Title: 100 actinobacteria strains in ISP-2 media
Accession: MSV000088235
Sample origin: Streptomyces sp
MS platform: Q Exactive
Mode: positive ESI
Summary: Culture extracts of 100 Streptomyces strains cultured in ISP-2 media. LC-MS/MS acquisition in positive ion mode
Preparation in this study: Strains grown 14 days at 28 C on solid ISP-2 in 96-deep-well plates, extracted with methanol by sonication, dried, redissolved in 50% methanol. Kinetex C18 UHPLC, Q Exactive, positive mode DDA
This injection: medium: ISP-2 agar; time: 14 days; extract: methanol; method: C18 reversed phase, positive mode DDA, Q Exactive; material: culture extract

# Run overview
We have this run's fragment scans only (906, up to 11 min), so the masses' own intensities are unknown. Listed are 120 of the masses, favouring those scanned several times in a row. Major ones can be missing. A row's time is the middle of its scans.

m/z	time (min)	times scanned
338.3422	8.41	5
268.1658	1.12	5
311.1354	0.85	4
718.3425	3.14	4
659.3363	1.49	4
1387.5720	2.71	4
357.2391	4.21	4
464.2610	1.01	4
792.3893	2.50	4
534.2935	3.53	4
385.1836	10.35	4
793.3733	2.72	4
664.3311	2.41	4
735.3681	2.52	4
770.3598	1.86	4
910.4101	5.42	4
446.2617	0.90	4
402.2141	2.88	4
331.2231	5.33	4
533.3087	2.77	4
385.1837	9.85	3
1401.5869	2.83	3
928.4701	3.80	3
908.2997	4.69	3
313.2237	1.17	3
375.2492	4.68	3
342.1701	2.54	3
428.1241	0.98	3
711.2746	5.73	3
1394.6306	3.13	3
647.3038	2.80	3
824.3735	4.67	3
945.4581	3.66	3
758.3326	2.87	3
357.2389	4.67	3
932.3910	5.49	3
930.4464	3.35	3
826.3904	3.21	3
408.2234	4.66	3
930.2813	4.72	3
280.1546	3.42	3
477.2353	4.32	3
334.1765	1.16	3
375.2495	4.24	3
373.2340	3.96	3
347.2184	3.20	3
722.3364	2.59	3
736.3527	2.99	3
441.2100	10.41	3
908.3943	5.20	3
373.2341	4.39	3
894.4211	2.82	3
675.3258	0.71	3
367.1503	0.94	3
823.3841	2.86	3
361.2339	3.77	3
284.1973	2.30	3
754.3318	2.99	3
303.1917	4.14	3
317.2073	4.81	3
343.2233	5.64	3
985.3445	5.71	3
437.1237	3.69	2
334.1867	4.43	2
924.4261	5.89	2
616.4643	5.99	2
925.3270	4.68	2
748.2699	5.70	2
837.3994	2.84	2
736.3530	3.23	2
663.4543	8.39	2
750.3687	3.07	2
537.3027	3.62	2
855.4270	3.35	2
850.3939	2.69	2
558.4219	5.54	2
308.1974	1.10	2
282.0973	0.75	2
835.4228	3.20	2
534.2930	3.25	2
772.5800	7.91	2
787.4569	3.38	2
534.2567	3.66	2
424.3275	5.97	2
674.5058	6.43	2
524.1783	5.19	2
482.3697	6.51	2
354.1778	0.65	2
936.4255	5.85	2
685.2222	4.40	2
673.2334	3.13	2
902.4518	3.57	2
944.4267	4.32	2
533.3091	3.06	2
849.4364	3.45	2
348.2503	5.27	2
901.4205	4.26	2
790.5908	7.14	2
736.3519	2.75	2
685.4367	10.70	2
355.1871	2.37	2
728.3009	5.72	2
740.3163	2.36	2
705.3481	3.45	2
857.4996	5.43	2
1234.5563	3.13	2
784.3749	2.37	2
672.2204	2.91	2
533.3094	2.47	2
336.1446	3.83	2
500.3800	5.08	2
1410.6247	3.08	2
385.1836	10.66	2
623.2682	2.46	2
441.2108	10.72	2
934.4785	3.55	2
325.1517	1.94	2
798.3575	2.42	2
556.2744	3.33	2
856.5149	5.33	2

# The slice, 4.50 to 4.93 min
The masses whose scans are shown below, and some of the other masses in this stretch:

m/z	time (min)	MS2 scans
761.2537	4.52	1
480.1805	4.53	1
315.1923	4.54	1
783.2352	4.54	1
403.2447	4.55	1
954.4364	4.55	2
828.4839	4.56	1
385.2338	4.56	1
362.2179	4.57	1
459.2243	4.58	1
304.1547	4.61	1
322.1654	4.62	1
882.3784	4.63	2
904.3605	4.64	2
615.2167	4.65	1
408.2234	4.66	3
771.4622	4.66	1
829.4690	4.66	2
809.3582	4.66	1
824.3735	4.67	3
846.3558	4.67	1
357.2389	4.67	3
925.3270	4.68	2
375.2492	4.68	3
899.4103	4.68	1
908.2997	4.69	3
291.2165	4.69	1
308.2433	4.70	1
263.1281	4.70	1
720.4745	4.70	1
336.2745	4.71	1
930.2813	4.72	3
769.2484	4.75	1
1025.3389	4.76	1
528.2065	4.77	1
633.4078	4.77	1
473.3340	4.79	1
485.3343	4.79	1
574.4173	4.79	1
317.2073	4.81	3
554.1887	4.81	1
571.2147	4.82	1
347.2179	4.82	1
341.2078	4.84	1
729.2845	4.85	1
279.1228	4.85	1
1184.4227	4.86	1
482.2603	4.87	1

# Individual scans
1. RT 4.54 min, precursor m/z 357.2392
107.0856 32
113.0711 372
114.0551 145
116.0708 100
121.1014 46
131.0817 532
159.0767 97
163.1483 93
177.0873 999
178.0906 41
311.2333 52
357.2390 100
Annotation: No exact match. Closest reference: 3-hydroxylauroyl glutamic acid, CCCCCCCCCC(O)CC(=O)NC(CCC(=O)O)C(=O)O ([M+H-H2O]+ 328.2118), shifted by +29.0265 (+CH3N). 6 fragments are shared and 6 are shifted. That gives C18H33N2O5+. Treat the relationship as a lead only.
Peaks:
107.0856 = C8H11+
113.0711 = C5H9N2O+
114.0551 = C5H8NO2+
121.1014 = C9H13+
131.0817 = C5H11N2O2+
159.0767 = C6H11N2O3+
163.1483 = C12H19+
177.0873 = C6H13N2O4+
311.2333 = C17H31N2O3+ (CH2O2 lost)
357.2390 = C18H33N2O5+ precursor

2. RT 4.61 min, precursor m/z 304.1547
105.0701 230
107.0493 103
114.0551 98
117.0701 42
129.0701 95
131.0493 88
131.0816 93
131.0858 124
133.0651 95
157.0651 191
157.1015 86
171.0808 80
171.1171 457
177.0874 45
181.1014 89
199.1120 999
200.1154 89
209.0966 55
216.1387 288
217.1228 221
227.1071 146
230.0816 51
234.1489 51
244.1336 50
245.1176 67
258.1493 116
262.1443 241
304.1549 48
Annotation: Ion C17H22NO4+, likely [M+H]+ of C17H21NO4; structure open.
Peaks:
105.0701 = C8H9+
107.0493 = C7H7O+
114.0551 = C5H8NO2+
117.0701 = C9H9+
129.0701 = C10H9+
131.0493 = C9H7O+
131.0858 = C10H11+
133.0651 = C9H9O+
157.0651 = C11H9O+
157.1015 = C12H13+
171.0808 = C12H11O+
171.1171 = C13H15+
181.1014 = C14H13+
199.1120 = C14H15O+
209.0966 = C15H13O+
216.1387 = C14H18NO+ (C3H4O3 lost)
217.1228 = C14H17O2+ (C3H5NO2 lost)
227.1071 = C15H15O2+ (C2H7NO2 lost)
230.0816 = C13H12NO3+ (C4H10O lost)
234.1489 = C14H20NO2+ (C3H2O2 lost)
244.1336 = C15H18NO2+ (C2H4O2 lost)
245.1176 = C15H17O3+ (C2H5NO lost)
258.1493 = C16H20NO2+ (CH2O2 lost)
262.1443 = C15H20NO3+ (C2H2O lost)
304.1549 = C17H22NO4+ precursor

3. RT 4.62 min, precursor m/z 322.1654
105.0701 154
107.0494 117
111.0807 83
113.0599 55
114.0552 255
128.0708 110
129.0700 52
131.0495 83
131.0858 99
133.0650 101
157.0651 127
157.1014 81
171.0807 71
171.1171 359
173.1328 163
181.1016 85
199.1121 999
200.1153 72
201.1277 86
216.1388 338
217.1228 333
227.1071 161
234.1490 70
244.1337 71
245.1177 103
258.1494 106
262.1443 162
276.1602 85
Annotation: Ion C17H24NO5+, likely [M+H]+ of C17H23NO5; structure open.
Peaks:
105.0701 = C8H9+
107.0494 = C7H7O+
111.0807 = C7H11O+
113.0599 = C6H9O2+
114.0552 = C5H8NO2+
128.0708 = C6H10NO2+
129.0700 = C10H9+
131.0495 = C9H7O+
131.0858 = C10H11+
133.0650 = C9H9O+
157.0651 = C11H9O+
157.1014 = C12H13+
171.0807 = C12H11O+
171.1171 = C13H15+
173.1328 = C13H17+
181.1016 = C14H13+
199.1121 = C14H15O+
201.1277 = C14H17O+
216.1388 = C14H18NO+
217.1228 = C14H17O2+
227.1071 = C15H15O2+
234.1490 = C14H20NO2+ (C3H4O3 lost)
244.1337 = C15H18NO2+ (C2H6O3 lost)
245.1177 = C15H17O3+ (C2H7NO2 lost)
258.1494 = C16H20NO2+ (CH2O2 + H2O lost)
262.1443 = C15H20NO3+ (C2H4O2 lost)
276.1602 = C16H22NO3+ (CH2O2 lost)

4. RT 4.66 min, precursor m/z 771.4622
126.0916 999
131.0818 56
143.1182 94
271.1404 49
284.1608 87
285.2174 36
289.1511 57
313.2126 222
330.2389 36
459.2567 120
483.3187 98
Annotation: Small ions: 143.1182 C7H15N2O+, 126.0916 C7H12NO+.

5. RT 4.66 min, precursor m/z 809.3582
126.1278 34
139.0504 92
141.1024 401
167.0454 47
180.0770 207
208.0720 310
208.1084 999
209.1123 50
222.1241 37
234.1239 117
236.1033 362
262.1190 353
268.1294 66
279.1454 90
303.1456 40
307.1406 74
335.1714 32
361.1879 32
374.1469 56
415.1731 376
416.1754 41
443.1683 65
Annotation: Small ions: 141.1024 C7H13N2O+, 139.0504 C6H7N2O2+.

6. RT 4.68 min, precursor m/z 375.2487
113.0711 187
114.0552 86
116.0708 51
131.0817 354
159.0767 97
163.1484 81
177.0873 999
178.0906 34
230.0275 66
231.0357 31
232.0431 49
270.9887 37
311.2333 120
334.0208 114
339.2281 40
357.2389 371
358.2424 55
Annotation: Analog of 3-hydroxylauroyl threonine (CCCCCCCCCC(O)CC(=O)NC(C(=O)O)C(C)O); mass difference +57.0215, +C2H3NO. 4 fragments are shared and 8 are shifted. So [M+H]+ of C18H34N2O6. The formula is firmer than the structure.
Peaks:
113.0711 = C5H9N2O+
131.0817 = C5H11N2O2+
159.0767 = C6H11N2O3+
163.1484 = C12H19+
177.0873 = C6H13N2O4+
311.2333 = C17H31N2O3+ (CH2O2 + H2O lost)
339.2281 = C18H31N2O4+ (2 H2O lost)
357.2389 = C18H33N2O5+ (H2O lost)

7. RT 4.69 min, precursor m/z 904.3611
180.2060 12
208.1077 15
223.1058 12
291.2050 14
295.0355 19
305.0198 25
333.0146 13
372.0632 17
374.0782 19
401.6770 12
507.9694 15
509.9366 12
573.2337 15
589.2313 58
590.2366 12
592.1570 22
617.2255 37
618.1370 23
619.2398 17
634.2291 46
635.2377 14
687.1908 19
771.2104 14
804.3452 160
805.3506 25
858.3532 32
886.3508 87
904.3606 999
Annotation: Precursor loses H2O to 886.3508, CH2O2 to 858.3532.

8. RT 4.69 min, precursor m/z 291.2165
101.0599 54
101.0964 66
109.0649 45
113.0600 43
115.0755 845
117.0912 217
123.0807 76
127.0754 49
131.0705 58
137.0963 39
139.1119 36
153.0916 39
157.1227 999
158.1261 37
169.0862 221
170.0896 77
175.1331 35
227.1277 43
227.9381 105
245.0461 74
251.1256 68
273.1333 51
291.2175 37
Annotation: Ion C15H31O5+, likely [M+H]+ of C15H30O5; structure open.
Peaks:
101.0599 = C5H9O2+
101.0964 = C6H13O+
109.0649 = C7H9O+
113.0600 = C6H9O2+
115.0755 = C6H11O2+
117.0912 = C6H13O2+
123.0807 = C8H11O+
127.0754 = C7H11O2+
131.0705 = C6H11O3+
157.1227 = C9H17O2+
291.2175 = C15H31O5+ precursor

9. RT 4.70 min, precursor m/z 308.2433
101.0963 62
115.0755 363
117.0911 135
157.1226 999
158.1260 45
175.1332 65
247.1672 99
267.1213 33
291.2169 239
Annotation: Elutes with scan 8, and together they fit one molecule, C15H30O5, as [M+H]+ there and [M+NH4]+ here. That would make the ion C15H34NO5+.
Peaks:
101.0963 = C6H13O+
115.0755 = C6H11O2+
117.0911 = C6H13O2+
157.1226 = C9H17O2+
175.1332 = C9H19O3+
291.2169 = C15H31O5+ (NH3 lost)

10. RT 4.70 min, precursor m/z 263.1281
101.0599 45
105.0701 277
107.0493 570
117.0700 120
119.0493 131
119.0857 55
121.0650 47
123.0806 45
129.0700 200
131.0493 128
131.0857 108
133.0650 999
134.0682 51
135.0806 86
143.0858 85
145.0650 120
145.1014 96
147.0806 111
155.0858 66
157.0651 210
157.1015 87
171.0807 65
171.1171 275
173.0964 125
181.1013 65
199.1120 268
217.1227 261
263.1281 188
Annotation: Ion formula C15H19O4+; adduct and structure open.
Peaks:
101.0599 = C5H9O2+
105.0701 = C8H9+
107.0493 = C7H7O+
117.0700 = C9H9+
119.0493 = C8H7O+
119.0857 = C9H11+
121.0650 = C8H9O+
123.0806 = C8H11O+
129.0700 = C10H9+
131.0493 = C9H7O+
131.0857 = C10H11+
133.0650 = C9H9O+
135.0806 = C9H11O+
143.0858 = C11H11+
145.0650 = C10H9O+
145.1014 = C11H13+
147.0806 = C10H11O+
155.0858 = C12H11+
157.0651 = C11H9O+
157.1015 = C12H13+
171.0807 = C12H11O+ (C3H8O3 lost)
171.1171 = C13H15+ (C2H4O4 lost)
173.0964 = C12H13O+ (C3H6O3 lost)
181.1013 = C14H13+
199.1120 = C14H15O+ (CH2O2 + H2O lost)
217.1227 = C14H17O2+ (CH2O2 lost)
263.1281 = C15H19O4+ precursor

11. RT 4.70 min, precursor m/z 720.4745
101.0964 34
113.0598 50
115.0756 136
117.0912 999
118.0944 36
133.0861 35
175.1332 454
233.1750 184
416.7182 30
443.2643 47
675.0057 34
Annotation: Small ions: 117.0912 C6H13O2+, 115.0756 C6H11O2+, 113.0598 C6H9O2+.

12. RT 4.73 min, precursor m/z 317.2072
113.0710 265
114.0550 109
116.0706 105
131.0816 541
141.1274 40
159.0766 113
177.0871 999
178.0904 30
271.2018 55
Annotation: Level 3: related to the [M+H]+ ion of Glu-C9:0, CCCCCCCCC(=O)NC(CCC(=O)O)C(=O)O, with +CH3N (+29.0265 Da). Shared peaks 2, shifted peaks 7. So [M+H]+ of C15H28N2O5. The scaffold is a hypothesis.
Peaks:
113.0710 = C5H9N2O+
114.0550 = C5H8NO2+
131.0816 = C5H11N2O2+
141.1274 = C9H17O+
159.0766 = C6H11N2O3+
177.0871 = C6H13N2O4+

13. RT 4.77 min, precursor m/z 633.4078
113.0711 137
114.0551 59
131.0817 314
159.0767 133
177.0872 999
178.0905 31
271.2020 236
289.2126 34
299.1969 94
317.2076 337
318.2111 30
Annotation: Comes out with scan 12, and the two masses fit one molecule, C15H28N2O5, as [M+H]+ there and [2M+H]+ here. From this scan alone: Small ions: 159.0767 C6H11N2O3+, 131.0817 C5H11N2O2+, 114.0551 C5H8NO2+, 113.0711 C5H9N2O+.

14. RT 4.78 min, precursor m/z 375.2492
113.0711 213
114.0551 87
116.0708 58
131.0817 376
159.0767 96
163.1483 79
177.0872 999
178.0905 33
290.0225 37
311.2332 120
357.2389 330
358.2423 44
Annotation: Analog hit: 3-hydroxylauroyl threonine | CCCCCCCCCC(O)CC(=O)NC(C(=O)O)C(C)O | [M+H]+ | delta +57.0215 | +C2H3NO. (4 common, 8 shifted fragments) That gives C18H34N2O6 ([M+H]+). The formula is firmer than the structure.
Peaks:
113.0711 = C5H9N2O+
131.0817 = C5H11N2O2+
159.0767 = C6H11N2O3+
163.1483 = C12H19+
177.0872 = C6H13N2O4+
311.2332 = C17H31N2O3+ (CH2O2 + H2O lost)
357.2389 = C18H33N2O5+ (H2O lost)

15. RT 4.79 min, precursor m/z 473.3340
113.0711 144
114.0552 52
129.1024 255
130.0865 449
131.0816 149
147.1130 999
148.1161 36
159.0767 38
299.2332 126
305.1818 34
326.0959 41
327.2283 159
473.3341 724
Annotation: Candidate ion formulas, none certain: C23H45N4O6+, score 0.37. Small ions: 147.1130 C6H15N2O2+, 131.0816 C5H11N2O2+, 130.0865 C6H12NO2+, 129.1024 C6H13N2O+, 114.0552 C5H8NO2+, 113.0711 C5H9N2O+.

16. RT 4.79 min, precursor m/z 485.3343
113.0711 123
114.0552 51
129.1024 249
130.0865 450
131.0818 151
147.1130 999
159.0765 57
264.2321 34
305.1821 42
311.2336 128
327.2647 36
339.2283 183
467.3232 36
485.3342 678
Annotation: Ion formula probably C24H45N4O6+.
Peaks:
113.0711 = C5H9N2O+
114.0552 = C5H8NO2+
129.1024 = C6H13N2O+
130.0865 = C6H12NO2+
131.0818 = C5H11N2O2+
147.1130 = C6H15N2O2+
159.0765 = C6H11N2O3+
305.1821 = C12H25N4O5+
311.2336 = C17H31N2O3+
339.2283 = C18H31N2O4+
485.3342 = C24H45N4O6+ precursor

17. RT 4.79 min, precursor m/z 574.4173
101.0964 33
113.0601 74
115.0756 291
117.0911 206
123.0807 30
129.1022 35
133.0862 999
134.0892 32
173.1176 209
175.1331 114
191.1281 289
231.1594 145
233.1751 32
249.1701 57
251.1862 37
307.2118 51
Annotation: Ion C27H60NO11+, likely [M+NH4]+ of C27H56O11; structure open.
Peaks:
113.0601 = C6H9O2+
115.0756 = C6H11O2+
117.0911 = C6H13O2+
133.0862 = C6H13O3+
173.1176 = C9H17O3+
175.1331 = C9H19O3+
191.1281 = C9H19O4+
231.1594 = C12H23O4+
249.1701 = C12H25O5+
307.2118 = C15H31O6+

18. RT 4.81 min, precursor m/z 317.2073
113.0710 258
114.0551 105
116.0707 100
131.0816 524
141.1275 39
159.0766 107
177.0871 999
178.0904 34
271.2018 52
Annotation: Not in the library, but it fragments like Glu-C9:0 (CCCCCCCCC(=O)NC(CCC(=O)O)C(=O)O) offset by +29.0265 = +CH3N. 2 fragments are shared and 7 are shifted. Ion C15H29N2O5+, neutral C15H28N2O5. Treat the relationship as a lead only.
Peaks:
113.0710 = C5H9N2O+
114.0551 = C5H8NO2+
131.0816 = C5H11N2O2+
141.1275 = C9H17O+
159.0766 = C6H11N2O3+
177.0871 = C6H13N2O4+

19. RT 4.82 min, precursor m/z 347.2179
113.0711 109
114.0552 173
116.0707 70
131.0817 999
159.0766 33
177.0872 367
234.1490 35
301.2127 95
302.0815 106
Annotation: Ion C16H31N2O6+, likely [M+H]+ of C16H30N2O6; structure open. Class: Carboxylic acids and derivatives.
Peaks:
113.0711 = C5H9N2O+
114.0552 = C5H8NO2+
116.0707 = C5H10NO2+
131.0817 = C5H11N2O2+
177.0872 = C6H13N2O4+
301.2127 = C15H29N2O4+ (CH2O2 lost)

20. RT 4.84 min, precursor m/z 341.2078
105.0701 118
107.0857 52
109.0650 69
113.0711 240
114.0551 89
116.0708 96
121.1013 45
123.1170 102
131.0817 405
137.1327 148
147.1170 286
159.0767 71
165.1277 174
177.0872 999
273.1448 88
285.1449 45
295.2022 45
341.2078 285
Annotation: Ion C17H29N2O5+, likely [M+H]+ of C17H28N2O5; structure open.
Peaks:
105.0701 = C8H9+
107.0857 = C8H11+
109.0650 = C7H9O+
113.0711 = C5H9N2O+
114.0551 = C5H8NO2+
116.0708 = C5H10NO2+
121.1013 = C9H13+
123.1170 = C9H15+
131.0817 = C5H11N2O2+
137.1327 = C10H17+
147.1170 = C11H15+
159.0767 = C6H11N2O3+
165.1277 = C11H17O+
177.0872 = C6H13N2O4+
273.1448 = C12H21N2O5+ (C5H8 lost)
285.1449 = C13H21N2O5+ (C4H8 lost)
295.2022 = C16H27N2O3+ (CH2O2 lost)
341.2078 = C17H29N2O5+ precursor

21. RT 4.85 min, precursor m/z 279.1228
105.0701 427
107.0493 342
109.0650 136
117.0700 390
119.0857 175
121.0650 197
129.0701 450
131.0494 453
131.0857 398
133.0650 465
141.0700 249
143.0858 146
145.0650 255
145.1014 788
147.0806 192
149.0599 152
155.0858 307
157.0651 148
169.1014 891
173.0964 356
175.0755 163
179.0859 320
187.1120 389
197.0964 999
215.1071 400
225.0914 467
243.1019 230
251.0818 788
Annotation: Ion C15H19O5+, likely [M+H]+ of C15H18O5; structure open.
Peaks:
105.0701 = C8H9+
107.0493 = C7H7O+
109.0650 = C7H9O+
117.0700 = C9H9+
119.0857 = C9H11+
121.0650 = C8H9O+
129.0701 = C10H9+
131.0494 = C9H7O+
131.0857 = C10H11+
133.0650 = C9H9O+
141.0700 = C11H9+
143.0858 = C11H11+
145.0650 = C10H9O+
145.1014 = C11H13+
147.0806 = C10H11O+
149.0599 = C9H9O2+
155.0858 = C12H11+
157.0651 = C11H9O+
169.1014 = C13H13+
173.0964 = C12H13O+
175.0755 = C11H11O2+
179.0859 = C14H11+
187.1120 = C13H15O+ (C2H4O4 lost)
197.0964 = C14H13O+
215.1071 = C14H15O2+ (CH2O2 + H2O lost)
225.0914 = C15H13O2+ (3 H2O lost)
243.1019 = C15H15O3+ (2 H2O lost)

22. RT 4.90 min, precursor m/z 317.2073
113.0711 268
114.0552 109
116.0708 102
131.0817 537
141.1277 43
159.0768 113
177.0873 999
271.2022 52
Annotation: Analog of Glu-C9:0 (CCCCCCCCC(=O)NC(CCC(=O)O)C(=O)O); mass difference +29.0265, +CH3N. 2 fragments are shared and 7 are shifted. Ion C15H29N2O5+, neutral C15H28N2O5. The scaffold is a hypothesis.
Peaks:
113.0711 = C5H9N2O+
114.0552 = C5H8NO2+
131.0817 = C5H11N2O2+
141.1277 = C9H17O+
159.0768 = C6H11N2O3+
177.0873 = C6H13N2O4+

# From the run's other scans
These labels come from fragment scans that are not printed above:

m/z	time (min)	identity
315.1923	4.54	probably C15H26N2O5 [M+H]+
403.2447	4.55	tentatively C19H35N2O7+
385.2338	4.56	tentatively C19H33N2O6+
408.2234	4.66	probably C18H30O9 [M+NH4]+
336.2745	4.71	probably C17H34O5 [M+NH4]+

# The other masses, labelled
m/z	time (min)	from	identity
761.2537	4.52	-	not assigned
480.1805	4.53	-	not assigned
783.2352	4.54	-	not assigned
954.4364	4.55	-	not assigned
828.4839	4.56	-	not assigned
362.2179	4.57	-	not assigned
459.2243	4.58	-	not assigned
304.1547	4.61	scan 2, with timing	probably [M+H-H2O]+ of the molecule that gives 322.1654 (C17H23NO5)
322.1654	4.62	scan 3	probably C17H23NO5 [M+H]+
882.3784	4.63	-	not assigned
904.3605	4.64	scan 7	not assigned
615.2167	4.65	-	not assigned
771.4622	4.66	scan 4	not assigned
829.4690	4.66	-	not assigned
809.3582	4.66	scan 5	not assigned
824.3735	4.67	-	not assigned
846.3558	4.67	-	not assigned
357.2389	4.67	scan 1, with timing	probably [M+H-H2O]+ of the molecule that gives 375.2492 (C18H34N2O6)
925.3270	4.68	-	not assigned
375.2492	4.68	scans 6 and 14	probably C18H34N2O6 [M+H]+
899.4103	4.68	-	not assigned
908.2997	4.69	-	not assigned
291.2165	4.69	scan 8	probably C15H30O5 [M+H]+
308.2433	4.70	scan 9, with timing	probably [M+NH4]+ of the molecule that gives 291.2165 (C15H30O5)
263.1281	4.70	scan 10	C15H19O4+
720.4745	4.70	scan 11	not assigned
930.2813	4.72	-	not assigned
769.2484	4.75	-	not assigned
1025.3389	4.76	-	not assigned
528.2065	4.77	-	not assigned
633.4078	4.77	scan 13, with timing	probably [2M+H]+ of the molecule that gives 317.2073 (C15H28N2O5)
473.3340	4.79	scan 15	not assigned
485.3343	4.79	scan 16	tentatively C24H45N4O6+
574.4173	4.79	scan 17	probably C27H56O11 [M+NH4]+
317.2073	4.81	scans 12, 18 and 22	probably C15H28N2O5 [M+H]+
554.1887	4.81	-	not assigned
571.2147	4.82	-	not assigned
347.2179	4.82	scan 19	probably C16H30N2O6 [M+H]+
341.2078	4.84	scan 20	probably C17H28N2O5 [M+H]+
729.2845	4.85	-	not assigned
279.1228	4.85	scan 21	probably C15H18O5 [M+H]+
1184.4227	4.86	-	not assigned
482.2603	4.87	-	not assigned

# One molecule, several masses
- At 4.62 min, 2 masses probably come from one molecule, C17H23NO5: 322.1654 [M+H]+ and 304.1547 [M+H-H2O]+.
- At 4.68 min, 2 masses probably come from one molecule, C18H34N2O6: 375.2492 [M+H]+ and 357.2389 [M+H-H2O]+.
- At 4.69 min, 2 masses probably come from one molecule, C15H30O5: 291.2165 [M+H]+ and 308.2433 [M+NH4]+.
- At 4.81 min, 2 masses probably come from one molecule, C15H28N2O5: 317.2073 [M+H]+ and 633.4078 [2M+H]+.